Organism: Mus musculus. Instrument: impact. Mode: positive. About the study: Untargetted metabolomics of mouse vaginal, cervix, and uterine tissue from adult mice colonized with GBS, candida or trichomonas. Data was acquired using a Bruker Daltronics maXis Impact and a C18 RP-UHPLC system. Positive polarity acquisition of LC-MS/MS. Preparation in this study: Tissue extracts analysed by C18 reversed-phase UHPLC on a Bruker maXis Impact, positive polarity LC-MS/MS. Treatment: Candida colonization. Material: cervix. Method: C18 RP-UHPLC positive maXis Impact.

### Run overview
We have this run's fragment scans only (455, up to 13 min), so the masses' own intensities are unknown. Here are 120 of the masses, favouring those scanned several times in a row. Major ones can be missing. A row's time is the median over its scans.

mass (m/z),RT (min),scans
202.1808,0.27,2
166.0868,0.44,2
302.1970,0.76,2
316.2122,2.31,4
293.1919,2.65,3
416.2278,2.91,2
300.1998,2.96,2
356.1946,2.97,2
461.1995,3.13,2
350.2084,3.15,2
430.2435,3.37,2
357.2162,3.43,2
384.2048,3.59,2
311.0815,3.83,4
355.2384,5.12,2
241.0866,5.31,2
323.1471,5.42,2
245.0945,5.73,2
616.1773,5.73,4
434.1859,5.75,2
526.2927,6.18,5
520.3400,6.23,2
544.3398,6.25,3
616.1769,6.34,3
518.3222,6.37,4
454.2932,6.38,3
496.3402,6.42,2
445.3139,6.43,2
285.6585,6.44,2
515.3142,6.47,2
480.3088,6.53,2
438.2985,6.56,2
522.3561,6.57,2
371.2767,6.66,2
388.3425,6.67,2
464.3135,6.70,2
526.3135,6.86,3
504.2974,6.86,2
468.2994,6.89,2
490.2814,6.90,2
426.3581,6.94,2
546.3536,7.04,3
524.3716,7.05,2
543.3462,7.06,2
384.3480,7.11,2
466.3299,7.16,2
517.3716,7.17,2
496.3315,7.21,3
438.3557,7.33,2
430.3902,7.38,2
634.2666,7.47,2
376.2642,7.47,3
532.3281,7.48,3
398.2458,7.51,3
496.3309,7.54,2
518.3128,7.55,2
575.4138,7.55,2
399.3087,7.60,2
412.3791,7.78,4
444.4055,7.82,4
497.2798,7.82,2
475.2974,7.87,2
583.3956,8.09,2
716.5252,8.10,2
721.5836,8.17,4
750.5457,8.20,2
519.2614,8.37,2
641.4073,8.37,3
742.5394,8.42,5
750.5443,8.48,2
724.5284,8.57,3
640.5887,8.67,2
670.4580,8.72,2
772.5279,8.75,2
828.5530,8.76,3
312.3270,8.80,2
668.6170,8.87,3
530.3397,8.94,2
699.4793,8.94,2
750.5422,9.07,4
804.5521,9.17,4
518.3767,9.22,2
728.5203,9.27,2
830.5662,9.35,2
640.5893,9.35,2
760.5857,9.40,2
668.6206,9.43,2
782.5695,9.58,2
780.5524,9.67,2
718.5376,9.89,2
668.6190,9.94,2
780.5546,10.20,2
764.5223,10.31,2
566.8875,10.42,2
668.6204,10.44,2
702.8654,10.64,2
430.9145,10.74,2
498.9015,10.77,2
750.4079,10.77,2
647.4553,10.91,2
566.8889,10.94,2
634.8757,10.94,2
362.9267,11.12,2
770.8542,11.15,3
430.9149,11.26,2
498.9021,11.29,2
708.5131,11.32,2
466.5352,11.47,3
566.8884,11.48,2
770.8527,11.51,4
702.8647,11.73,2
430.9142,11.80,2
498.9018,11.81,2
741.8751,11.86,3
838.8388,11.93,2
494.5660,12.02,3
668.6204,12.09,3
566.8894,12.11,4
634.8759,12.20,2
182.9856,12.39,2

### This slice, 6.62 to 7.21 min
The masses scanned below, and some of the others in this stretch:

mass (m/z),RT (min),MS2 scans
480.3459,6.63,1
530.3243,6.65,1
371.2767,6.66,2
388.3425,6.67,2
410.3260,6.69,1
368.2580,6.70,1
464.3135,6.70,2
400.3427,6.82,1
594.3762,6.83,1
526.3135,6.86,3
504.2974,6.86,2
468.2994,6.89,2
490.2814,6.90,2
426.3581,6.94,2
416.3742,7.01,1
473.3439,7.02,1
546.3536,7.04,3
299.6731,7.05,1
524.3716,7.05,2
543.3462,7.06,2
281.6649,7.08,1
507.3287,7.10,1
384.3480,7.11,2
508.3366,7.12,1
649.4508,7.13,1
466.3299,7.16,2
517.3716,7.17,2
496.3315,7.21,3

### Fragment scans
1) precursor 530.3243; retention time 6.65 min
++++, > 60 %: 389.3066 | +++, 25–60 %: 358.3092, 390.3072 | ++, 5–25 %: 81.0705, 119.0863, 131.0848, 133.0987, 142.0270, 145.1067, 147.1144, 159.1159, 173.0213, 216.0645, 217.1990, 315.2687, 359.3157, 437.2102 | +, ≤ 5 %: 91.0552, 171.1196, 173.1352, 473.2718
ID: Fragments are those of a lysophosphatidylethanolamine. Mass fits LPE 22:4, C27H48NO7P, as [M+H]+.
Peak formulas, by exact mass: 389.3066 C25H41O3+ (C2H8NO4P lost); 359.3157 C21H43O4+ (C6H6NO3P lost); 315.2687 C22H35O+; 216.0645 C5H15NO6P+; 173.0213 C3H10O6P+; 142.0270 C2H9NO4P+; 119.0863 C9H11+; 91.0552 C7H7+; 81.0705 C6H9+

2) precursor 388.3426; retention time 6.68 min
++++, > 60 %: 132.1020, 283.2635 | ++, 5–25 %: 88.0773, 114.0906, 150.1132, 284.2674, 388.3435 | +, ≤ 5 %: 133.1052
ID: [M+H]+ of C22H45NO4; probably 2-[bis(2-hydroxyethyl)amino]ethyl hexadecanoate, CCCCCCCCCCCCCCCC(=O)OCCN(CCO)CCO or a near isomer. (p = 0.71). Likely class: Fatty Acyls.
Peak formulas, by exact mass: 388.3435 C22H46NO4+ (precursor); 283.2635 C18H35O2+ (C4H11NO2 lost); 150.1132 C6H16NO3+; 132.1020 C6H14NO2+

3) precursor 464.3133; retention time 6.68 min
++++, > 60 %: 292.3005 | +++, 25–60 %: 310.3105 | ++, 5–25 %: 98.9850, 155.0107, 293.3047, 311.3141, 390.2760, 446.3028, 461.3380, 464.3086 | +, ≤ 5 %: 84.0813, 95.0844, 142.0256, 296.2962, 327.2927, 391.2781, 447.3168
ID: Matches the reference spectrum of LPE O-18:2: C23H46NO6P, ion [M+H]+. (ether lysophosphatidylethanolamine).
Peak formulas, by exact mass: 446.3028 C23H45NO5P+ (H2O lost); 390.2760 C20H41NO4P+ (C3H6O2 lost); 310.3105 C20H40NO+ (C3H7O5P lost); 292.3005 C20H38N+ (C3H9O6P lost); 155.0107 C3H8O5P+

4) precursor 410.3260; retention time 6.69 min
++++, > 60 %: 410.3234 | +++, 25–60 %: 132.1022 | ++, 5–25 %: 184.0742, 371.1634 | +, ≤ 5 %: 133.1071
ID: Elutes with scan 2, and the two masses fit one molecule, C22H45NO4, as [M+H]+ there and [M+Na]+ here. That would make the ion C22H45NNaO4+.
Peak formulas, by exact mass: 410.3234 C22H45NNaO4+ (precursor); 132.1022 C6H14NO2+
Chance of each structure for C22H45NO4 [M+Na]+: 2-[bis(2-hydroxyethyl)amino]ethyl hexadecanoate, CCCCCCCCCCCCCCCC(=O)OCCN(CCO)CCO (46%); not listed (54%)

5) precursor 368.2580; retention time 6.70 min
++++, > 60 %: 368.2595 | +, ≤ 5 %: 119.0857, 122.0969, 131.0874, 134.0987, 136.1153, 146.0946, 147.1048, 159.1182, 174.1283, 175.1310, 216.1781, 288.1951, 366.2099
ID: Best ion formula, uncertain: C24H34NO2+. (p = 0.78).
Peak formulas, by exact mass: 368.2595 C24H34NO2+ (precursor); 288.1951 C18H26NO2+ (C6H8 lost); 174.1283 C12H16N+ (C12H18O2 lost); 159.1182 C12H15+; 147.1048 C10H13N+•; 122.0969 C8H12N+; 119.0857 C9H11+
Chance of each structure for C24H33NO2 [M+H]+: CCC12CCC3C4CCC(=N)C=C4CC(C)C3C1C1CC1C21CCC(=O)O1 (22%); CCC12CCC3C4CCC(=NC)C=C4CC(C)C3C1CCC21C=CC(=O)O1 (17%); CCC1CC2=CC(=N)CCC2C2CCC3(CC)C(CCC34C=CC(=O)O4)C12 (15%); CC1C2=CC(=N)CCC2C2CCC3(C)C(C4CC4C34CCC(=O)O4)C2C1C (13%); not listed (33%)

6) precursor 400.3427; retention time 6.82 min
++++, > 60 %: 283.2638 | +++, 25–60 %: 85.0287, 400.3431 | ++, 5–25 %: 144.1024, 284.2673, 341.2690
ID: [M+H]+ of CAR 16:0, C23H45NO4 (rule-based lipid annotation).
Peak formulas, by exact mass: 400.3431 C23H46NO4+ (precursor); 341.2690 C20H37O4+ (C3H9N lost); 283.2638 C18H35O2+ (C5H11NO2 lost); 144.1024 C7H14NO2+; 85.0287 C4H5O2+

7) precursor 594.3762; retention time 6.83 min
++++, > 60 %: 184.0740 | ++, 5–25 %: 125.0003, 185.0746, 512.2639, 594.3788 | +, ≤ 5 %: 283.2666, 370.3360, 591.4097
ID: A weak lead: PC 21:1;O, C29H56NO9P, [M+H]+. (p = 0.53).
Peak formulas, by exact mass: 594.3788 C29H57NO9P+ (precursor); 184.0740 C5H15NO4P+; 125.0003 C2H6O4P+

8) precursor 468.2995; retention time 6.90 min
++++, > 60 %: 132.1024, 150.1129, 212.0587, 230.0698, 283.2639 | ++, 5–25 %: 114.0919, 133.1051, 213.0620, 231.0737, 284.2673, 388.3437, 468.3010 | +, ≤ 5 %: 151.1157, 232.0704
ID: Ion C22H46NO7S+, likely [M+H]+ of C22H45NO7S; structure open. (p = 0.94).
Peak formulas, by exact mass: 468.3010 C22H46NO7S+ (precursor); 388.3437 C22H46NO4+ (SO3 lost); 283.2639 C18H35O2+ (C4H11NO5S lost); 230.0698 C6H16NO6S+; 212.0587 C6H14NO5S+; 150.1129 C6H16NO3+; 132.1024 C6H14NO2+; 114.0919 C6H12NO+
Chance of each structure for C22H45NO7S [M+H]+: CCCCCCCCCCCCCCCC(=O)OCCN(CCO)CCOS(=O)(=O)O (in silico) (22%); not listed (78%)

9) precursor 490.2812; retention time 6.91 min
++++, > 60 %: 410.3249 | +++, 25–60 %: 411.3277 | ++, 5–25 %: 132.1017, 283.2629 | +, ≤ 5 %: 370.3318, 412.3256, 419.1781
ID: Comes out with scan 8, and the two masses fit one molecule, C22H45NO7S, as [M+H]+ there and [M+Na]+ here. So this ion is probably C22H45NNaO7S+.
Peak formulas, by exact mass: 410.3249 C22H45NNaO4+ (SO3 lost); 283.2629 C18H35O2+; 132.1017 C6H14NO2+
Chance of each structure for C22H45NO7S [M+Na]+: CCCCCCCCCCCCCCCC(=O)OCCN(CCO)CCOS(=O)(=O)O (in silico) (20%); not listed (80%)

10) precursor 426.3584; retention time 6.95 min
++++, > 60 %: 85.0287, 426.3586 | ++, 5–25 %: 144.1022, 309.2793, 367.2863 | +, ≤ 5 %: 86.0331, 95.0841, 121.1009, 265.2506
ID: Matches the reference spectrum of CAR 18:1: C25H47NO4, ion [M+H]+.
Peak formulas, by exact mass: 426.3586 C25H48NO4+ (precursor); 367.2863 C22H39O4+ (C3H9N lost); 144.1022 C7H14NO2+; 85.0287 C4H5O2+

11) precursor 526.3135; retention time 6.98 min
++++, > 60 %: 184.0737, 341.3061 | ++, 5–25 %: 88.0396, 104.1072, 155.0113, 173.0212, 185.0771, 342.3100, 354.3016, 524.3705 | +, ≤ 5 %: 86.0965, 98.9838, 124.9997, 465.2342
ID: A weak lead: LPS 18:0, C24H48NO9P, [M+H]+. (p = 0.58).
Peak formulas, by exact mass: 354.3016 C21H40NO3+ (C3H9O6P lost); 341.3061 C21H41O3+ (C3H8NO6P lost); 184.0737 C5H15NO4P+; 173.0212 C3H10O6P+; 155.0113 C3H8O5P+; 124.9997 C2H6O4P+; 104.1072 C5H14NO+; 98.9838 H4O4P+; 88.0396 C3H6NO2+

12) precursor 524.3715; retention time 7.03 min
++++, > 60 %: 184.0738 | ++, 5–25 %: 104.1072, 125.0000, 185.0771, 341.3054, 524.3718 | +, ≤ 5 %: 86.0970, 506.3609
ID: lysophosphatidylcholine; LPC 18:0; C26H54NO7P; [M+H]+. Branching and the place of the chain on the backbone are not determined.
Peak formulas, by exact mass: 524.3718 C26H55NO7P+ (precursor); 506.3609 C26H53NO6P+ (H2O lost); 341.3054 C21H41O3+ (C5H14NO4P lost); 184.0738 C5H15NO4P+; 125.0000 C2H6O4P+; 104.1072 C5H14NO+; 86.0970 C5H12N+

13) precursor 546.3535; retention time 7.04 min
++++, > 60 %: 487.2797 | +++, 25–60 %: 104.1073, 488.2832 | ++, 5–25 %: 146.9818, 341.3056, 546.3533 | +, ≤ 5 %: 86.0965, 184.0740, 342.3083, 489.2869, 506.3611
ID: Comes out with scan 12, and together they fit one molecule, C26H54NO7P, as [M+H]+ there and [M+Na]+ here. [M+Na]+ of LPC 18:0, C26H54NO7P; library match, given at the level the spectrum supports. The spectrum gives chain length, not branching or attachment site. Compound class: lysophosphatidylcholine.
Peak formulas, by exact mass: 546.3533 C26H54NNaO7P+ (precursor); 487.2797 C23H45NaO7P+ (C3H9N lost); 341.3056 C21H41O3+; 146.9818 C2H5NaO4P+; 104.1073 C5H14NO+; 86.0965 C5H12N+

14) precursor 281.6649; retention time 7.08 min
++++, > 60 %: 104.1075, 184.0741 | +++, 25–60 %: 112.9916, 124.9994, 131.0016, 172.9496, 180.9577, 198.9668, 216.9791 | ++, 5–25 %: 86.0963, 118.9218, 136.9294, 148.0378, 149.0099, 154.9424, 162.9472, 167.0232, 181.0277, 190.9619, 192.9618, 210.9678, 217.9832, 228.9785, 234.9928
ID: Likely inorganic or metal-containing ion. A better scan would help confirm this. (p = 0.54)

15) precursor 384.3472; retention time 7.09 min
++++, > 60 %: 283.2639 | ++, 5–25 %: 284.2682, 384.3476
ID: Best ion formula, uncertain: C23H46NO3+. (p = 0.85).
Peak formulas, by exact mass: 384.3476 C23H46NO3+ (precursor); 283.2639 C18H35O2+ (C5H11NO lost)

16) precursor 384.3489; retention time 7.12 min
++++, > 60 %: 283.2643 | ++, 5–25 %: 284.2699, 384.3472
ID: Best ion formula, uncertain: C23H46NO3+. (p = 0.85).
Peak formulas, by exact mass: 384.3472 C23H46NO3+ (precursor); 283.2643 C18H35O2+ (C5H11NO lost)

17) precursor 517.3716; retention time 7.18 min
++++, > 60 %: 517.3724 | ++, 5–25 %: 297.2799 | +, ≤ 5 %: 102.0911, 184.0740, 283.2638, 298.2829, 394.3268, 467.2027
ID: Best ion formula, uncertain: C26H54NaO8+. This ion alone may not settle the call. (p = 0.72).
Peak formulas, by exact mass: 517.3724 C26H54NaO8+ (precursor); 297.2799 C19H37O2+; 283.2638 C18H35O2+

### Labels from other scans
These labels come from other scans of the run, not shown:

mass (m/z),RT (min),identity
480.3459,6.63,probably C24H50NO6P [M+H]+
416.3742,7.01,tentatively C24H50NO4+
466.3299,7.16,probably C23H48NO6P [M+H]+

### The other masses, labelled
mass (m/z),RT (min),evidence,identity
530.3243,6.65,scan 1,"LPE 22:4, C27H48NO7P [M+H]+"
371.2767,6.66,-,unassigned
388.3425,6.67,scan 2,"likely 2-[bis(2-hydroxyethyl)amino]ethyl hexadecanoate or an isomer, C22H45NO4 [M+H]+, usually a lab contaminant"
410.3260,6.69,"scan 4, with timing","probably [M+Na]+ of the molecule that gives 388.3425 (C22H45NO4), usually a lab contaminant"
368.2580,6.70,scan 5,tentatively C24H34NO2+
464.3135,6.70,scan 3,"putatively LPE O-18:2, C23H46NO6P [M+H]+"
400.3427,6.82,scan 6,"CAR 16:0, C23H45NO4 [M+H]+"
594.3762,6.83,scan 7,"tentatively PC 21:1;O, C29H56NO9P [M+H]+"
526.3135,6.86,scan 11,"tentatively LPS 18:0, C24H48NO9P [M+H]+"
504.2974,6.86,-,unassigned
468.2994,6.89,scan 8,probably C22H45NO7S [M+H]+
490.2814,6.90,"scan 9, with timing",probably [M+Na]+ of the molecule that gives 468.2994 (C22H45NO7S)
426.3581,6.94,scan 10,"putatively CAR 18:1, C25H47NO4 [M+H]+"
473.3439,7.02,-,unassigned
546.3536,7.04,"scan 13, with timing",probably [M+Na]+ of the molecule that gives 524.3716 (LPC 18:0)
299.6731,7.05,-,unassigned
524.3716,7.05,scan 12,"LPC 18:0, C26H54NO7P [M+H]+"
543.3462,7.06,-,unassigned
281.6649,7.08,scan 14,probably an inorganic or metal-containing ion
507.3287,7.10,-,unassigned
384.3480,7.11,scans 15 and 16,tentatively C23H46NO3+
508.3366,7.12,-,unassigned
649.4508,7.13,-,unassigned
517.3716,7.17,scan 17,tentatively C26H54NaO8+
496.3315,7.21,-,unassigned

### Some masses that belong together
- At 6.67 min, 2 masses probably come from one molecule, likely 2-[bis(2-hydroxyethyl)amino]ethyl hexadecanoate or an isomer (C22H45NO4), usually a lab contaminant: 388.3425 [M+H]+ and 410.3260 [M+Na]+.
- At 6.89 min, 2 masses probably come from one molecule, C22H45NO7S: 468.2994 [M+H]+ and 490.2814 [M+Na]+.
- At 7.05 min, 2 masses probably come from one molecule, LPC 18:0 (C26H54NO7P): 524.3716 [M+H]+ and 546.3536 [M+Na]+.